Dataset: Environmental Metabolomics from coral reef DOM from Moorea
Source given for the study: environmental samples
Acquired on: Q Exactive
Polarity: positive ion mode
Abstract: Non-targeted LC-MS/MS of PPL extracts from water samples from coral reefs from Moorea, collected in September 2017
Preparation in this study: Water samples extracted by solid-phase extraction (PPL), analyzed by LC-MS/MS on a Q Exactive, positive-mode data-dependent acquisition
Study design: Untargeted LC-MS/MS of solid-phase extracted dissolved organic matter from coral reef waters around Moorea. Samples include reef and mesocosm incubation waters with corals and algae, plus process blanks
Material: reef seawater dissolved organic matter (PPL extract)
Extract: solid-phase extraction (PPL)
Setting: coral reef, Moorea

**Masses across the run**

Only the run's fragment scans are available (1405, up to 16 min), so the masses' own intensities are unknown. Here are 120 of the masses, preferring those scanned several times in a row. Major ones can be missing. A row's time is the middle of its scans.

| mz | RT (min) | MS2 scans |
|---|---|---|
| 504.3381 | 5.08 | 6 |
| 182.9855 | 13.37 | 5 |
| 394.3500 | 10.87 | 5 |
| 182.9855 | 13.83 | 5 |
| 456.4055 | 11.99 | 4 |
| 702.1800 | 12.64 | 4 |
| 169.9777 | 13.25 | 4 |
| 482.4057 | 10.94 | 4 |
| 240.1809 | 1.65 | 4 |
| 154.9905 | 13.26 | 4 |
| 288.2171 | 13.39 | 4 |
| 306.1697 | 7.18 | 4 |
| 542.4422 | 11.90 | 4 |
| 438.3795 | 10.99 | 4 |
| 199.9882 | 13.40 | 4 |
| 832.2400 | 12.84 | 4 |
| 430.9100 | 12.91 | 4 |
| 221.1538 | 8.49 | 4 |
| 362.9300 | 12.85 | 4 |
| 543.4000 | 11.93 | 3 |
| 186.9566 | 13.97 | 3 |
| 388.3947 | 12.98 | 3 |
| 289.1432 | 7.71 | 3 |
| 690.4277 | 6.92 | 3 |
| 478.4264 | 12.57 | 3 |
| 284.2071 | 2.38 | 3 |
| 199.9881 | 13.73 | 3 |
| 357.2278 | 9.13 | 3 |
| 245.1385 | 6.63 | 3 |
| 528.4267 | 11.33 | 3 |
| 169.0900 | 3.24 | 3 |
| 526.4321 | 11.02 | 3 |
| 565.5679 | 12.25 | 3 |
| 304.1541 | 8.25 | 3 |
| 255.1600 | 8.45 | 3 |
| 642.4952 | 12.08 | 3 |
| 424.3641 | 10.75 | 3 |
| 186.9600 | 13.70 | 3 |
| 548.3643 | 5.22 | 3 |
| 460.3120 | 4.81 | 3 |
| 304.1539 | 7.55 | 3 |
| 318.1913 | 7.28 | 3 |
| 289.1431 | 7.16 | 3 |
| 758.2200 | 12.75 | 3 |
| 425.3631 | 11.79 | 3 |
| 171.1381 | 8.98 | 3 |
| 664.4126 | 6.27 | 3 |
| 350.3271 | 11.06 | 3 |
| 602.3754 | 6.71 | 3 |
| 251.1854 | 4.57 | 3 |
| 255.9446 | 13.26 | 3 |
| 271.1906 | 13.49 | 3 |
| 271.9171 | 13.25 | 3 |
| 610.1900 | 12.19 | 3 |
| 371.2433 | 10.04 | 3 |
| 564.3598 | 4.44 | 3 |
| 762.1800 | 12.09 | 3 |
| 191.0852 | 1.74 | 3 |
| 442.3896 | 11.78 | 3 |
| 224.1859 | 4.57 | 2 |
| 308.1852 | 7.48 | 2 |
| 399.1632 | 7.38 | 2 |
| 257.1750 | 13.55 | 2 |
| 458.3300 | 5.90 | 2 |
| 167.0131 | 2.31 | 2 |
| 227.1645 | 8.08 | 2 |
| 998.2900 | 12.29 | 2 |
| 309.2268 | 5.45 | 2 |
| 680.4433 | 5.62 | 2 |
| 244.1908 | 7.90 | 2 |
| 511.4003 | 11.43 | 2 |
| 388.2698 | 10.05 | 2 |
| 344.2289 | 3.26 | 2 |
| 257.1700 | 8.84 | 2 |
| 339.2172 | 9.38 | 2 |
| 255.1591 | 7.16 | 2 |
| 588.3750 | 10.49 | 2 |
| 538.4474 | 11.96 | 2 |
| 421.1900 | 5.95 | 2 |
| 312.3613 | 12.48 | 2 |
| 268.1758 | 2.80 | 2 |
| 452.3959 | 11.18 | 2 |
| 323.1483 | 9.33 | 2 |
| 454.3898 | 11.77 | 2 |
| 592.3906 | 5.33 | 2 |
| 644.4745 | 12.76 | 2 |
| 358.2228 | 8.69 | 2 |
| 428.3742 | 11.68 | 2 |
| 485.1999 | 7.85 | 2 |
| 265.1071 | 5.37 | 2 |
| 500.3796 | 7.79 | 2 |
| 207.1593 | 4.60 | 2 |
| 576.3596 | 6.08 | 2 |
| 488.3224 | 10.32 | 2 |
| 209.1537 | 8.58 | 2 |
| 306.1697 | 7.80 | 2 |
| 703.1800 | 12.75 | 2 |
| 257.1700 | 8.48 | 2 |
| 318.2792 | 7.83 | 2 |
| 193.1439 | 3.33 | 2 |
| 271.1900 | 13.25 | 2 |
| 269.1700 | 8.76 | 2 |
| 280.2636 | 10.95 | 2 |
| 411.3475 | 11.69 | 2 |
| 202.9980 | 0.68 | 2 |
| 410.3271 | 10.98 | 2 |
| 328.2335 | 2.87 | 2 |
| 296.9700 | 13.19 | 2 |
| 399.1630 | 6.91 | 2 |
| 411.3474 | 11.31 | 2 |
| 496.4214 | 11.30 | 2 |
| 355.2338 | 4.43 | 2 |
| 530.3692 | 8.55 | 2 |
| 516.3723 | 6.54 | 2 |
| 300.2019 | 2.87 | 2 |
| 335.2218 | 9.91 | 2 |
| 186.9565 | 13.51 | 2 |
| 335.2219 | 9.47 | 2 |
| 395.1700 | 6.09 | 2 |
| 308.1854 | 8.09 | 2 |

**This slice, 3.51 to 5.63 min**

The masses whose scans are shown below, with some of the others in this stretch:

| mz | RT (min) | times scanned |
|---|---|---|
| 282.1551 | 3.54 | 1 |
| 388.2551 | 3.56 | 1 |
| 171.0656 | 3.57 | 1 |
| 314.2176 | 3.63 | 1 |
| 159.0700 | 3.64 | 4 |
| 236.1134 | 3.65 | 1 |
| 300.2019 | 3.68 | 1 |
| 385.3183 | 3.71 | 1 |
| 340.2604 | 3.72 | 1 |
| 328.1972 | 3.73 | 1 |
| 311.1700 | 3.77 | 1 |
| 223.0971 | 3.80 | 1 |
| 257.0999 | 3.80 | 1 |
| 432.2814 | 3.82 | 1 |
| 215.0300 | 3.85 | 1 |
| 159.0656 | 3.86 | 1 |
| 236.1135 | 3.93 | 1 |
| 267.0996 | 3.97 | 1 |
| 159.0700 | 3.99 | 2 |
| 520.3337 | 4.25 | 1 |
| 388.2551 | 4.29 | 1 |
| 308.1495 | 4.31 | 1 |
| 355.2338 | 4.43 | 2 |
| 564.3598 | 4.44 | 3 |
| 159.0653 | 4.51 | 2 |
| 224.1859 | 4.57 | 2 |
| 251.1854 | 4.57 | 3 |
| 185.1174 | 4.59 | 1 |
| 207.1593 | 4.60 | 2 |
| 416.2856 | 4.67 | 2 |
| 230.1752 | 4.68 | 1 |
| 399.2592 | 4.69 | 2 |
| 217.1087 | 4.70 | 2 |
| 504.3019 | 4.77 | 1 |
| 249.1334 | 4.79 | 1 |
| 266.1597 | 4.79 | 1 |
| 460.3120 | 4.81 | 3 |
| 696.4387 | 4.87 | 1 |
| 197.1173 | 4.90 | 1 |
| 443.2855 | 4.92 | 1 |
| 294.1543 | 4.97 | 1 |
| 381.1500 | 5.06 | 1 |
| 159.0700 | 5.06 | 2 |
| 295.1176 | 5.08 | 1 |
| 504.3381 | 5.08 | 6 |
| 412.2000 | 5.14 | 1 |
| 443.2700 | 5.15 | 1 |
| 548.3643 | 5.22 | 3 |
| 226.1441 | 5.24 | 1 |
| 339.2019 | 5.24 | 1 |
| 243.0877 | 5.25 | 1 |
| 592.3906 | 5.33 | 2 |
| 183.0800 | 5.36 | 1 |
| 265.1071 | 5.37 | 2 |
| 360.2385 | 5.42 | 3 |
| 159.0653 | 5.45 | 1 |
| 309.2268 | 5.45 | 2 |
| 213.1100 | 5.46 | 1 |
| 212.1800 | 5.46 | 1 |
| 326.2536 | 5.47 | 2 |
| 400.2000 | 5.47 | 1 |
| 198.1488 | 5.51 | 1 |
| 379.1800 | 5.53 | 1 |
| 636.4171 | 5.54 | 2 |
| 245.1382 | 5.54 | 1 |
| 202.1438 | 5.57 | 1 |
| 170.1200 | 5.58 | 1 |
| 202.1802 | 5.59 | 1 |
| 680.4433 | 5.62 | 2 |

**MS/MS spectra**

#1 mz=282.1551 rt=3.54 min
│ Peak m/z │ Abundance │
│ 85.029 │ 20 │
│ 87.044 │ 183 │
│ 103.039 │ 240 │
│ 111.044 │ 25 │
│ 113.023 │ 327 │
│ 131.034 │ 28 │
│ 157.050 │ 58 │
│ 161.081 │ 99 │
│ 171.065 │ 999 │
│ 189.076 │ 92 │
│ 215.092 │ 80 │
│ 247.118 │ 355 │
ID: Ion C11H24NO7+, likely [M+NH4]+ of C11H20O7; structure open. Confidence 0.87.
Fragment ions:
247.118: C11H19O6+ (H2O + NH3 lost)
215.092: C10H15O5+
189.076: C8H13O5+
171.065: C8H11O4+
161.081: C7H13O4+
113.023: C5H5O3+
103.039: C4H7O3+
87.044: C4H7O2+

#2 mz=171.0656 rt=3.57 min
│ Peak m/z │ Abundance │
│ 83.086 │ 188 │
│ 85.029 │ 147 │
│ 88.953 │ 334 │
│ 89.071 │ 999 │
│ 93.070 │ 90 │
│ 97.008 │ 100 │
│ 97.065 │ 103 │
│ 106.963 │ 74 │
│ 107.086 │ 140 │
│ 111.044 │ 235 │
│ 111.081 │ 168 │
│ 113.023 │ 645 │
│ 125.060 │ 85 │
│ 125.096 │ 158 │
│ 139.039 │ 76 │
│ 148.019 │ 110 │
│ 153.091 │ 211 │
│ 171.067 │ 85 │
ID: The ion is C8H11O4+.

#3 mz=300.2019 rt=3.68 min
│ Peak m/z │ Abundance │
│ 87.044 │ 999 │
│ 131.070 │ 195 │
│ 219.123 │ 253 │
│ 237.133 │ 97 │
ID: [M+NH4]+ of C12H26O7; best candidate, uncertain: Hexaethylene glycol, OCCOCCOCCOCCOCCOCCO. Confidence 0.61.
Structure candidates for C12H26O7 [M+NH4]+, most likely first:
Hexaethylene glycol, OCCOCCOCCOCCOCCOCCO, p=61%
something else, p=39%
Fragment ions:
237.133: C10H21O6+
219.123: C10H19O5+
131.070: C6H11O3+
87.044: C4H7O2+

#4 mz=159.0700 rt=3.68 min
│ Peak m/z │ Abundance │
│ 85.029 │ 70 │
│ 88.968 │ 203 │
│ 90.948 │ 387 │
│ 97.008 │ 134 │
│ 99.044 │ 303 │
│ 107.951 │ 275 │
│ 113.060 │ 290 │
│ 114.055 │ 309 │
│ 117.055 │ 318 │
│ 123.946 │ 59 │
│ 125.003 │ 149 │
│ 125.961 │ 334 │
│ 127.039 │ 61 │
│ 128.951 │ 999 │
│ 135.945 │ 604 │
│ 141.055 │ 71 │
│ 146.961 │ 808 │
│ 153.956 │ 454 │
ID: Reads as inorganic or metal-containing ion. A better scan would help confirm this. Confidence 0.78.

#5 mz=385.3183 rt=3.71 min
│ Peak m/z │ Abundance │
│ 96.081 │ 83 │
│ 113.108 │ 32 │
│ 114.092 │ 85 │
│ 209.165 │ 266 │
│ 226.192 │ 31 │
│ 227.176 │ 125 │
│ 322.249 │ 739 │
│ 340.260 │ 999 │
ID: Candidate ion formulas, none certain: C20H41N4O3+, score 0.62. Top candidate: [M+H]+ of C20H40N4O3. If C20H41N4O3+: fragments: 340.260 C18H34N3O3+, 322.249 C18H32N3O2+, 227.176 C12H23N2O2+, 209.165 C12H21N2O+, 114.092 C6H12NO+, 96.081 C6H10N+. Losses from the precursor: C2H7N to 340.260.

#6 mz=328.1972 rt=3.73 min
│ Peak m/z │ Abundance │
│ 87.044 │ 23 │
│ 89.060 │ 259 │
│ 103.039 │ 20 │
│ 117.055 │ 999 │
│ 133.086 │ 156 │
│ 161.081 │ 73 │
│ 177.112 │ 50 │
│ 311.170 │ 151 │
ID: Likely COC(=O)COCCOCCOCCOCCOCCO (C13H26O8, [M+NH4]+). Confidence 0.73. Likely class: Carboxylic acids and derivatives.
Structure candidates for C13H26O8 [M+NH4]+, most likely first:
COC(=O)COCCOCCOCCOCCOCCO, p=73%
something else, p=27%
Fragment ions:
311.170: C13H27O8+ (NH3 lost)
177.112: C8H17O4+ (piece *CCOCCOCCOCCO)
161.081: C7H13O4+
133.086: C6H13O3+ (piece *CCOCCOCCO)
117.055: C5H9O3+
89.060: C4H9O2+ (piece *CCOCCO)

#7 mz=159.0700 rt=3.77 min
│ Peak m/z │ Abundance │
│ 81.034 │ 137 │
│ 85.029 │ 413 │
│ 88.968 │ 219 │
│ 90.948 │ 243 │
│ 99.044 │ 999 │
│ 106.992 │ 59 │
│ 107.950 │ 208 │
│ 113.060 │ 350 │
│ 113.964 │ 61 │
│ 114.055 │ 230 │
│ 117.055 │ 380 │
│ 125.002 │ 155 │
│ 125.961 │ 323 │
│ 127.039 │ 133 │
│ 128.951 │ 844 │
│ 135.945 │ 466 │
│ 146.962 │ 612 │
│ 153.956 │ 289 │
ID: Reads as inorganic or metal-containing ion. A better scan would help confirm this. Confidence 0.78.

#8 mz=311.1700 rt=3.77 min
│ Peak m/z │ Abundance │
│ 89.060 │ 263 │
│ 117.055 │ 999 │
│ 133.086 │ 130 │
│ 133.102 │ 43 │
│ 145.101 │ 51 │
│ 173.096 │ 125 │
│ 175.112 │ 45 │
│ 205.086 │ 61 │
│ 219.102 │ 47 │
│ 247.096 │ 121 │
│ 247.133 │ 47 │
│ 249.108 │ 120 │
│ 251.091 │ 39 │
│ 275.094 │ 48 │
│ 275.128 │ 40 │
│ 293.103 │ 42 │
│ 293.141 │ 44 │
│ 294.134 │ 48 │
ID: Appears at about the same time as scan 6, and together they fit one molecule, C13H26O8, as [M+NH4]+ there and [M+H]+ here. [M+H]+ of C13H26O8; a weak lead is COC(=O)COCCOCCOCCOCCOCCO or something close to it. Confidence 0.51.
Structure candidates for C13H26O8 [M+H]+, most likely first:
COC(=O)COCCOCCOCCOCCOCCO, p=20%
something else, p=80%
Fragment ions:
175.112: C12H15O+
145.101: C11H13+
133.102: C10H13+
133.086: C6H13O3+
117.055: C5H9O3+
89.060: C4H9O2+

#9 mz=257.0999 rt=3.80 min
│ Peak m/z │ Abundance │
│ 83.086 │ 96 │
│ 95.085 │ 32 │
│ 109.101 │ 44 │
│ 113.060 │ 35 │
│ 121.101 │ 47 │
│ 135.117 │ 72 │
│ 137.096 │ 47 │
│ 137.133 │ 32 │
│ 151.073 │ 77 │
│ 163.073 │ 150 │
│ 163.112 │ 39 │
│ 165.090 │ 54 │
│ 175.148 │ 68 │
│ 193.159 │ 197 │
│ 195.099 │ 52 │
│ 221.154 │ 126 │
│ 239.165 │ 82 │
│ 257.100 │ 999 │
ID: Ion C10H18NaO6+, likely [M+Na]+ of C10H18O6; structure open. Another ion of the same compound would help confirm this. Confidence 0.90.
Fragment ions:
257.100: C10H18NaO6+ (precursor)
195.099: C9H16NaO3+ (CH2O3 lost)
165.090: C8H14NaO2+ (C2H4O4 lost)
163.073: C8H12NaO2+ (C2H6O4 lost)
151.073: C7H12NaO2+
137.096: C9H13O+
121.101: C9H13+
113.060: C6H9O2+
109.101: C8H13+
95.085: C7H11+
83.086: C6H11+

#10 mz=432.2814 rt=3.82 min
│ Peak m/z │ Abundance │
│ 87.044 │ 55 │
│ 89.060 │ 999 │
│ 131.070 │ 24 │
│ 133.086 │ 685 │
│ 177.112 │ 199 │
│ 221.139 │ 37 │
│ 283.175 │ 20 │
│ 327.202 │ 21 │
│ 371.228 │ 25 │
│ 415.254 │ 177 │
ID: Likely Nonaethylene glycol, OCCOCCOCCOCCOCCOCCOCCOCCOCCO (C18H38O10, [M+NH4]+). Confidence 0.88. Likely class: Organooxygen compounds.
Structure candidates for C18H38O10 [M+NH4]+, most likely first:
Nonaethylene glycol, OCCOCCOCCOCCOCCOCCOCCOCCOCCO, p=88%
something else, p=12%
Fragment ions:
415.254: C18H39O10+ (NH3 lost)
177.112: C8H17O4+ (piece *CCOCCOCCOCCO)
133.086: C6H13O3+ (piece *CCOCCOCCO)
89.060: C4H9O2+ (piece *CCOCCO)
87.044: C4H7O2+

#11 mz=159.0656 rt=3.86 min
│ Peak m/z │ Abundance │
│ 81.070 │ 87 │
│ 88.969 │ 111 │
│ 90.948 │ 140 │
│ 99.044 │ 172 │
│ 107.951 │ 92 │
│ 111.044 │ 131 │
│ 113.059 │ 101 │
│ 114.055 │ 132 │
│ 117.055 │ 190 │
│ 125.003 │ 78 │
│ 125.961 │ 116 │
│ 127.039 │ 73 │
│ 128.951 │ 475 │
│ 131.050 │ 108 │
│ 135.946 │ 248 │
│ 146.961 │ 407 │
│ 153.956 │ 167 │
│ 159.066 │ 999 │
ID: Ion C7H11O4+, likely [M+H]+ of C7H10O4; structure open. Much of the strong signal is not assigned to this ion.

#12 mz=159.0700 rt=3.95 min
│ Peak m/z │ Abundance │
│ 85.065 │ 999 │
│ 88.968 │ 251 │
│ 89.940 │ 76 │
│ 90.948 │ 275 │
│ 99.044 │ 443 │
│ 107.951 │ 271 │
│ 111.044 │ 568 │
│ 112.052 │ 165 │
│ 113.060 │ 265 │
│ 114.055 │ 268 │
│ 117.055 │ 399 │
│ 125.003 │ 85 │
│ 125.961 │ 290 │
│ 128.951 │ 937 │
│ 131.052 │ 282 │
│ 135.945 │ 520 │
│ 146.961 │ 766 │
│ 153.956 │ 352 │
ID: Reads as inorganic or metal-containing ion. A better scan would help confirm this. Confidence 0.78.

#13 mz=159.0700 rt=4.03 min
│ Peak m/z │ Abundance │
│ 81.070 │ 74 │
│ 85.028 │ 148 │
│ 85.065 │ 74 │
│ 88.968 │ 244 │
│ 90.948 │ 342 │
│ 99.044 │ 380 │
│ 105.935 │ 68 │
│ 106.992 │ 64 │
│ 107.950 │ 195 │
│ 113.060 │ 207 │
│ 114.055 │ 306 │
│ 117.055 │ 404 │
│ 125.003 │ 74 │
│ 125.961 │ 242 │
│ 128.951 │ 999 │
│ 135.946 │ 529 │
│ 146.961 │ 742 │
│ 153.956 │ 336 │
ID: Reads as inorganic or metal-containing ion. A better scan would help confirm this. Confidence 0.78.

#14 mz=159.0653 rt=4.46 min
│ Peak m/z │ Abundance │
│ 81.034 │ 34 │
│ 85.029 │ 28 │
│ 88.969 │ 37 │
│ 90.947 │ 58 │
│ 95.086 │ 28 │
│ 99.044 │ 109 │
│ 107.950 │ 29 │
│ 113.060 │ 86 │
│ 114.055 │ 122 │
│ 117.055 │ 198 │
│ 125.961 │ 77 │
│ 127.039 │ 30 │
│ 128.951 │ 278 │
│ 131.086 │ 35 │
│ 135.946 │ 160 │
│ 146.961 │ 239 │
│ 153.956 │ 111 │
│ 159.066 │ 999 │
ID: Ion C7H11O4+, likely [M+H]+ of C7H10O4; structure open.

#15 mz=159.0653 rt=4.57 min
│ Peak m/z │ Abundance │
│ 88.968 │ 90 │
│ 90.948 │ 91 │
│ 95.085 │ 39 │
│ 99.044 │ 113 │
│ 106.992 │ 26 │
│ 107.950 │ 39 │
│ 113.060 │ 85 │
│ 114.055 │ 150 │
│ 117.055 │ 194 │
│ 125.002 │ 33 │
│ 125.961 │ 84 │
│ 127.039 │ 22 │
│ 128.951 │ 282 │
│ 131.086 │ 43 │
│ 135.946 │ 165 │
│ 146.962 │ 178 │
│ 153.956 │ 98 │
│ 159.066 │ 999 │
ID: Ion C7H11O4+, likely [M+H]+ of C7H10O4; structure open.

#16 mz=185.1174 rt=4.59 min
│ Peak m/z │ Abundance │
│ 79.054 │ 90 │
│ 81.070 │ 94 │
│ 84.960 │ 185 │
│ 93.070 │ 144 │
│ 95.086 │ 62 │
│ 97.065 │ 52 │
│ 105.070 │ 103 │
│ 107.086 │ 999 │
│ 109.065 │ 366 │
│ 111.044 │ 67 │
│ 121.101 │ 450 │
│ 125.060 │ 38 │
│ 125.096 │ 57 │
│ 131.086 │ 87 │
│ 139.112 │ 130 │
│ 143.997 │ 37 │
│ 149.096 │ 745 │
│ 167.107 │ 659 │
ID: Ion C10H17O3+, likely [M+H]+ of C10H16O3; structure open. Confidence 0.94.
Structure candidates for C10H16O3 [M+H]+, most likely first:
3-isopropenyl-6-oxoheptanoic acid, C=C(C)C(CCC(C)=O)CC(=O)O, p=16%
CC(=O)CCCCC1CCC(=O)O1 (in silico), p=8%
something else, p=76%
Fragment ions:
167.107: C10H15O2+ (H2O lost)
149.096: C10H13O+ (2 H2O lost)
139.112: C9H15O+ (CH2O2 lost)
131.086: C10H11+ (3 H2O lost)
125.096: C8H13O+ (C2H4O2 lost)
121.101: C9H13+ (CH2O2 + H2O lost)
111.044: C6H7O2+ (C4H10O lost)
109.065: C7H9O+ (C3H8O2 lost)
107.086: C8H11+ (C2H6O3 lost)
105.070: C8H9+
97.065: C6H9O+ (C4H8O2 lost)
95.086: C7H11+ (C3H6O3 lost)
93.070: C7H9+ (C3H8O3 lost)
81.070: C6H9+
79.054: C6H7+

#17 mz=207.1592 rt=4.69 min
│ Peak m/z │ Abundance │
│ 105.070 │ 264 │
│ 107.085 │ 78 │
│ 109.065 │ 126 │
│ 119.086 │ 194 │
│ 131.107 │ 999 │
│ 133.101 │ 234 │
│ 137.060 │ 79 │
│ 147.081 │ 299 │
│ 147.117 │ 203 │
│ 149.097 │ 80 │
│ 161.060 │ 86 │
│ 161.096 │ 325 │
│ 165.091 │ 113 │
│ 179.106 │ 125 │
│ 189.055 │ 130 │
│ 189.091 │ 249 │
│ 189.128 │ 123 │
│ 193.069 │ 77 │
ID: Ion C10H23O4+, likely [M+H]+ of C10H22O4; structure open.

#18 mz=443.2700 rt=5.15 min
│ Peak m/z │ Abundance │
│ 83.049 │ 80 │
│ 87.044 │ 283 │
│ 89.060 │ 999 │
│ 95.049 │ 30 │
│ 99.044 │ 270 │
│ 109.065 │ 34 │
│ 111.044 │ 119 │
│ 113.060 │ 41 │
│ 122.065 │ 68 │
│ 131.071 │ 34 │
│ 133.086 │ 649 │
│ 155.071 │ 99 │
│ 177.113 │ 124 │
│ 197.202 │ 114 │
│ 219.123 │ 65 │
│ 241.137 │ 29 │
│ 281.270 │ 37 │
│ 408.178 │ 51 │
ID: Fragments with one fitting formula: 155.071 C8H11O3+, 133.086 C6H13O3+, 111.044 C6H7O2+, 99.044 C5H7O2+, 89.060 C4H9O2+, 87.044 C4H7O2+, 83.049 C5H7O+.

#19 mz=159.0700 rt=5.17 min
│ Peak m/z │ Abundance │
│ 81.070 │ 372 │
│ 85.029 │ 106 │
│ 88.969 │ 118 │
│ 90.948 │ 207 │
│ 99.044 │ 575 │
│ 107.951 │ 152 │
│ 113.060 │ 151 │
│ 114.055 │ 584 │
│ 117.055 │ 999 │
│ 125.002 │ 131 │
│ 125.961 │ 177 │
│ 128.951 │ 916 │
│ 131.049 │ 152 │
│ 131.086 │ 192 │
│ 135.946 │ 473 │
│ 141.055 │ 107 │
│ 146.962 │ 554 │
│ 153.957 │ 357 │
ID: Reads as inorganic or metal-containing ion. A better scan would help confirm this. Confidence 0.78.

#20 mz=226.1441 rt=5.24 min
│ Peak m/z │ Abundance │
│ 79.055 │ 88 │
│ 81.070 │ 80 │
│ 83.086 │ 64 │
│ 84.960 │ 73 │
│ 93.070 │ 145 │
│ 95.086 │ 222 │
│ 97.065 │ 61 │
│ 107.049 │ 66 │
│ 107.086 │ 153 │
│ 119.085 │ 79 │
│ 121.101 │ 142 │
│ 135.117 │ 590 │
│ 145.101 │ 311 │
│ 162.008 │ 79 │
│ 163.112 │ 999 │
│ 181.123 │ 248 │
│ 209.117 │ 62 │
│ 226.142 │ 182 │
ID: The ion is C12H20NO3+. Confidence 1.00.
Fragment ions:
226.142: C12H20NO3+ (precursor)
209.117: C12H17O3+ (NH3 lost)
181.123: C11H17O2+ (CH3NO lost)
163.112: C11H15O+ (CH5NO2 lost)
145.101: C11H13+
135.117: C10H15+ (C2H5NO3 lost)
121.101: C9H13+
119.085: C9H11+
107.086: C8H11+
107.049: C7H7O+
97.065: C6H9O+
95.086: C7H11+
93.070: C7H9+
83.086: C6H11+
81.070: C6H9+
79.055: C6H7+

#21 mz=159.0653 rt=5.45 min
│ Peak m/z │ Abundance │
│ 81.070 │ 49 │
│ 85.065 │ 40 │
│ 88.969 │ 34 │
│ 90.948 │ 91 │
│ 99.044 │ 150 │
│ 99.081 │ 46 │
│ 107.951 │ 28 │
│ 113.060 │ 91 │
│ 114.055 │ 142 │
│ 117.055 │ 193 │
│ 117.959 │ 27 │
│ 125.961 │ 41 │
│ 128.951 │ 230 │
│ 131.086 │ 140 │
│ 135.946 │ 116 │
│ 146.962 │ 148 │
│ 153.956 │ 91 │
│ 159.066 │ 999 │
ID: Ion C7H11O4+, likely [M+H]+ of C7H10O4; structure open.

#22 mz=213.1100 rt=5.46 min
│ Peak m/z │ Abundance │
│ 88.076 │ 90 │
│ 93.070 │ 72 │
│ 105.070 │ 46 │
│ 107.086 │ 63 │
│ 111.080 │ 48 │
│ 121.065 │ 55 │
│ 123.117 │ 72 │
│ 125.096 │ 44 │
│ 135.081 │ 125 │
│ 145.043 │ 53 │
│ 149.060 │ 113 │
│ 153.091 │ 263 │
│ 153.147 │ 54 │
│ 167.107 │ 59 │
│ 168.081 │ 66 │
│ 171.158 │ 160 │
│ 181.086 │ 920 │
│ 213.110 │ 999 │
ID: Tentative composition C9H18NaO4+.

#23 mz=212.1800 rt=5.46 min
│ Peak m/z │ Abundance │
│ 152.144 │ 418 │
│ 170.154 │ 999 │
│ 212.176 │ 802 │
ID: Unknown.

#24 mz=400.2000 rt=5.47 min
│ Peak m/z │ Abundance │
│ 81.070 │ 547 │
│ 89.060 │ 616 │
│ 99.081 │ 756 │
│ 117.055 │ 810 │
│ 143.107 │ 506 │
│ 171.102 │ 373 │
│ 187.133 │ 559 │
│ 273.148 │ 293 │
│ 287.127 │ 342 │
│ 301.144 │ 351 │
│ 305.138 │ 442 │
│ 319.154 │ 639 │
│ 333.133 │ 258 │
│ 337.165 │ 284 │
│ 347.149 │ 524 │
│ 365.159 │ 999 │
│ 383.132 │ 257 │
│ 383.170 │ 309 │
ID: Fragments with one fitting formula: 171.102 C9H15O3+, 143.107 C8H15O2+, 117.055 C5H9O3+, 99.081 C6H11O+, 89.060 C4H9O2+, 81.070 C6H9+.

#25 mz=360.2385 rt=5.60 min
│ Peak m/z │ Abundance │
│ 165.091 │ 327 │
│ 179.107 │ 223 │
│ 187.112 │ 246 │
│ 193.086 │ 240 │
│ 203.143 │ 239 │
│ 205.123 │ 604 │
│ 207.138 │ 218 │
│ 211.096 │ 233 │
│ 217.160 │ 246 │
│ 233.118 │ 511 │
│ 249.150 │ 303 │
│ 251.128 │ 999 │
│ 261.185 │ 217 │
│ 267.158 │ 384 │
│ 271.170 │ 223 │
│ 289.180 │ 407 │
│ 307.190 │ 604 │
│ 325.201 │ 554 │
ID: Ion C18H34NO6+, likely [M+NH4]+ of C18H30O6; structure open. Confidence 0.96.
Fragment ions:
325.201: C18H29O5+ (H2O + NH3 lost)
307.190: C18H27O4+ (2 H2O + NH3 lost)
289.180: C18H25O3+
271.170: C18H23O2+
267.158: C15H23O4+
261.185: C17H25O2+
249.150: C15H21O3+
217.160: C15H21O+
193.086: C11H13O3+
187.112: C13H15O+
179.107: C11H15O2+
165.091: C10H13O2+

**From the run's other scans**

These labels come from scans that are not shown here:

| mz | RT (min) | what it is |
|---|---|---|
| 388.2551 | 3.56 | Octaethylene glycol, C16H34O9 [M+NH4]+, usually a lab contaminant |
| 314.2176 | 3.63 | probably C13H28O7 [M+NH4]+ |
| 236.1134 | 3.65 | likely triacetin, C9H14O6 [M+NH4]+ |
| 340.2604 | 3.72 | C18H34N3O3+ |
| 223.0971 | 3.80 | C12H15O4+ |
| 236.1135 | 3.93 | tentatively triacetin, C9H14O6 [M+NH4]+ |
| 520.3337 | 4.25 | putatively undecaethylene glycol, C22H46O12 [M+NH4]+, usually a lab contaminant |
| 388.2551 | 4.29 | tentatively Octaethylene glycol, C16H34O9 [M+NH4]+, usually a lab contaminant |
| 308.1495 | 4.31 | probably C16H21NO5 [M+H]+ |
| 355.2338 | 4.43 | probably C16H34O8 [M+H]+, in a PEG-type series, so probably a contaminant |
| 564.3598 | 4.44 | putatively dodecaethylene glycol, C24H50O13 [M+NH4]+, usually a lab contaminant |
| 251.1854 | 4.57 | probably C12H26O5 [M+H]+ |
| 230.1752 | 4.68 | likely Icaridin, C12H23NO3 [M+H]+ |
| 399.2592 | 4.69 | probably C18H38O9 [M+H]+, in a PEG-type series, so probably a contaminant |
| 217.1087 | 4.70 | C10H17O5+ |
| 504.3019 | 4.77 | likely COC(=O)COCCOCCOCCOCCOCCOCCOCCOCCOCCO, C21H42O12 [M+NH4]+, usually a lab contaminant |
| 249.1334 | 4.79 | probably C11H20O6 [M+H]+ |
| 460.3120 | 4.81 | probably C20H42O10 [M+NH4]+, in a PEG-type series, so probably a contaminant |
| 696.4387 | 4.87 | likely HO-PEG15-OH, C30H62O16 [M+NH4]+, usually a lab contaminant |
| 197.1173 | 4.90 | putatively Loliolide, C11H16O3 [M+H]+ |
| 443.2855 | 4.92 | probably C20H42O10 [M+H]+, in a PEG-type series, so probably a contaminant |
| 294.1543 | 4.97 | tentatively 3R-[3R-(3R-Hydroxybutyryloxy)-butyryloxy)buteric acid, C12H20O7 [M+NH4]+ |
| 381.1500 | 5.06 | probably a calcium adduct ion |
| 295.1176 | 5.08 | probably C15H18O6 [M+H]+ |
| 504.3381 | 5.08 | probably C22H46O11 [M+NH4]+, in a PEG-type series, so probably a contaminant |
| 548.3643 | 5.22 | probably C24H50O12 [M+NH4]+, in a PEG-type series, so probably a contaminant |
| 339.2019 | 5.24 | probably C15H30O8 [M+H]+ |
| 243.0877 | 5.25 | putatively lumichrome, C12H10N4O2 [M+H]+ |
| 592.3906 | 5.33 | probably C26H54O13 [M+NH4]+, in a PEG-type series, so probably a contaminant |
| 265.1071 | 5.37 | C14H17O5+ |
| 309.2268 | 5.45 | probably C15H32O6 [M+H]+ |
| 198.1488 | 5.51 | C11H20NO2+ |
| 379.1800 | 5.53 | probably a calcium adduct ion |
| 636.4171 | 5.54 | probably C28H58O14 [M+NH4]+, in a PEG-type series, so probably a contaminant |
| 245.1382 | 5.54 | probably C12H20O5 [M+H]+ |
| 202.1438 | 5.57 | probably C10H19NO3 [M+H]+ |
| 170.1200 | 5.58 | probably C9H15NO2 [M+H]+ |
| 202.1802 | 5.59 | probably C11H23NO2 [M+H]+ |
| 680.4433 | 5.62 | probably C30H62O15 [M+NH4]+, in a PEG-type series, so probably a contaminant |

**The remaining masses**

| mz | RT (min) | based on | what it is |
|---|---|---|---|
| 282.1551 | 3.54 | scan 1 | probably C11H20O7 [M+NH4]+ |
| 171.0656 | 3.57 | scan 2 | probably C8H11O4+ |
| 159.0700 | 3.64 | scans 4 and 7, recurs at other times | probably an inorganic or metal-containing ion (perhaps background, or a peak's tail) |
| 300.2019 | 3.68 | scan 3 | tentatively Hexaethylene glycol, C12H26O7 [M+NH4]+, usually a lab contaminant |
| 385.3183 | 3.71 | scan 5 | unknown |
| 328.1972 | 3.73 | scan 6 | likely COC(=O)COCCOCCOCCOCCOCCO, C13H26O8 [M+NH4]+, usually a lab contaminant |
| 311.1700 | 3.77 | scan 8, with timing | probably [M+H]+ of the molecule that gives 328.1972 (likely COC(=O)COCCOCCOCCOCCOCCO), usually a lab contaminant |
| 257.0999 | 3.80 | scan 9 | probably C10H18O6 [M+Na]+ |
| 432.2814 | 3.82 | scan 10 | likely Nonaethylene glycol, C18H38O10 [M+NH4]+, usually a lab contaminant |
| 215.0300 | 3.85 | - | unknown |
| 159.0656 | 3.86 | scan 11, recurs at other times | probably C7H10O4 [M+H]+ (the spectrum may be mixed) (perhaps background, or a peak's tail) |
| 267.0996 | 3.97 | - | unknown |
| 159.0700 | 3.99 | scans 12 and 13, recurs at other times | probably an inorganic or metal-containing ion (perhaps background, or a peak's tail) |
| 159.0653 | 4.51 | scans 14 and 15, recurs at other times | probably C7H10O4 [M+H]+ (perhaps background, or a peak's tail) |
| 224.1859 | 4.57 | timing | probably [M+NH4]+ of the molecule that gives 207.1593 (C10H22O4) |
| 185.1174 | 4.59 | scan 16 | probably C10H16O3 [M+H]+ |
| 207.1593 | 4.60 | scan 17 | probably C10H22O4 [M+H]+ |
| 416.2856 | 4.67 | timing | probably [M+NH4]+ of the molecule that gives 399.2592 (C18H38O9), in a PEG-type series, so probably a contaminant |
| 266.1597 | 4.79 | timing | probably [M+NH4]+ of the molecule that gives 249.1334 (C11H20O6) |
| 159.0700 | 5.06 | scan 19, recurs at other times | probably an inorganic or metal-containing ion (perhaps background, or a peak's tail) |
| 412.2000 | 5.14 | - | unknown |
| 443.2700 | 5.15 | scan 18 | unknown |
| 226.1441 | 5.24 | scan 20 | C12H20NO3+ |
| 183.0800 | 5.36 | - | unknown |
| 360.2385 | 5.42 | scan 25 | probably C18H30O6 [M+NH4]+ |
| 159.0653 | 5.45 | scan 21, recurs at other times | probably C7H10O4 [M+H]+ (perhaps background, or a peak's tail) |
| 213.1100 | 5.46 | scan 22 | tentatively C9H18NaO4+ |
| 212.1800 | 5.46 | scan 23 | unknown |
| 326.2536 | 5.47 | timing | probably [M+NH4]+ of the molecule that gives 309.2268 (C15H32O6) |
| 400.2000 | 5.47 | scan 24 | unknown |

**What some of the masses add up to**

- At 3.73 min, 2 masses probably come from one molecule, likely COC(=O)COCCOCCOCCOCCOCCO (C13H26O8), usually a lab contaminant: 328.1972 [M+NH4]+ and 311.1700 [M+H]+.
- At 4.60 min, 2 masses probably come from one molecule, C10H22O4: 207.1593 [M+H]+ and 224.1859 [M+NH4]+.
- At 4.69 min, 2 masses probably come from one molecule, C18H38O9, in a PEG-type series, so probably a contaminant: 399.2592 [M+H]+ and 416.2856 [M+NH4]+.
- At 4.79 min, 2 masses probably come from one molecule, C11H20O6: 249.1334 [M+H]+ and 266.1597 [M+NH4]+.
- At 5.45 min, 2 masses probably come from one molecule, C15H32O6: 309.2268 [M+H]+ and 326.2536 [M+NH4]+.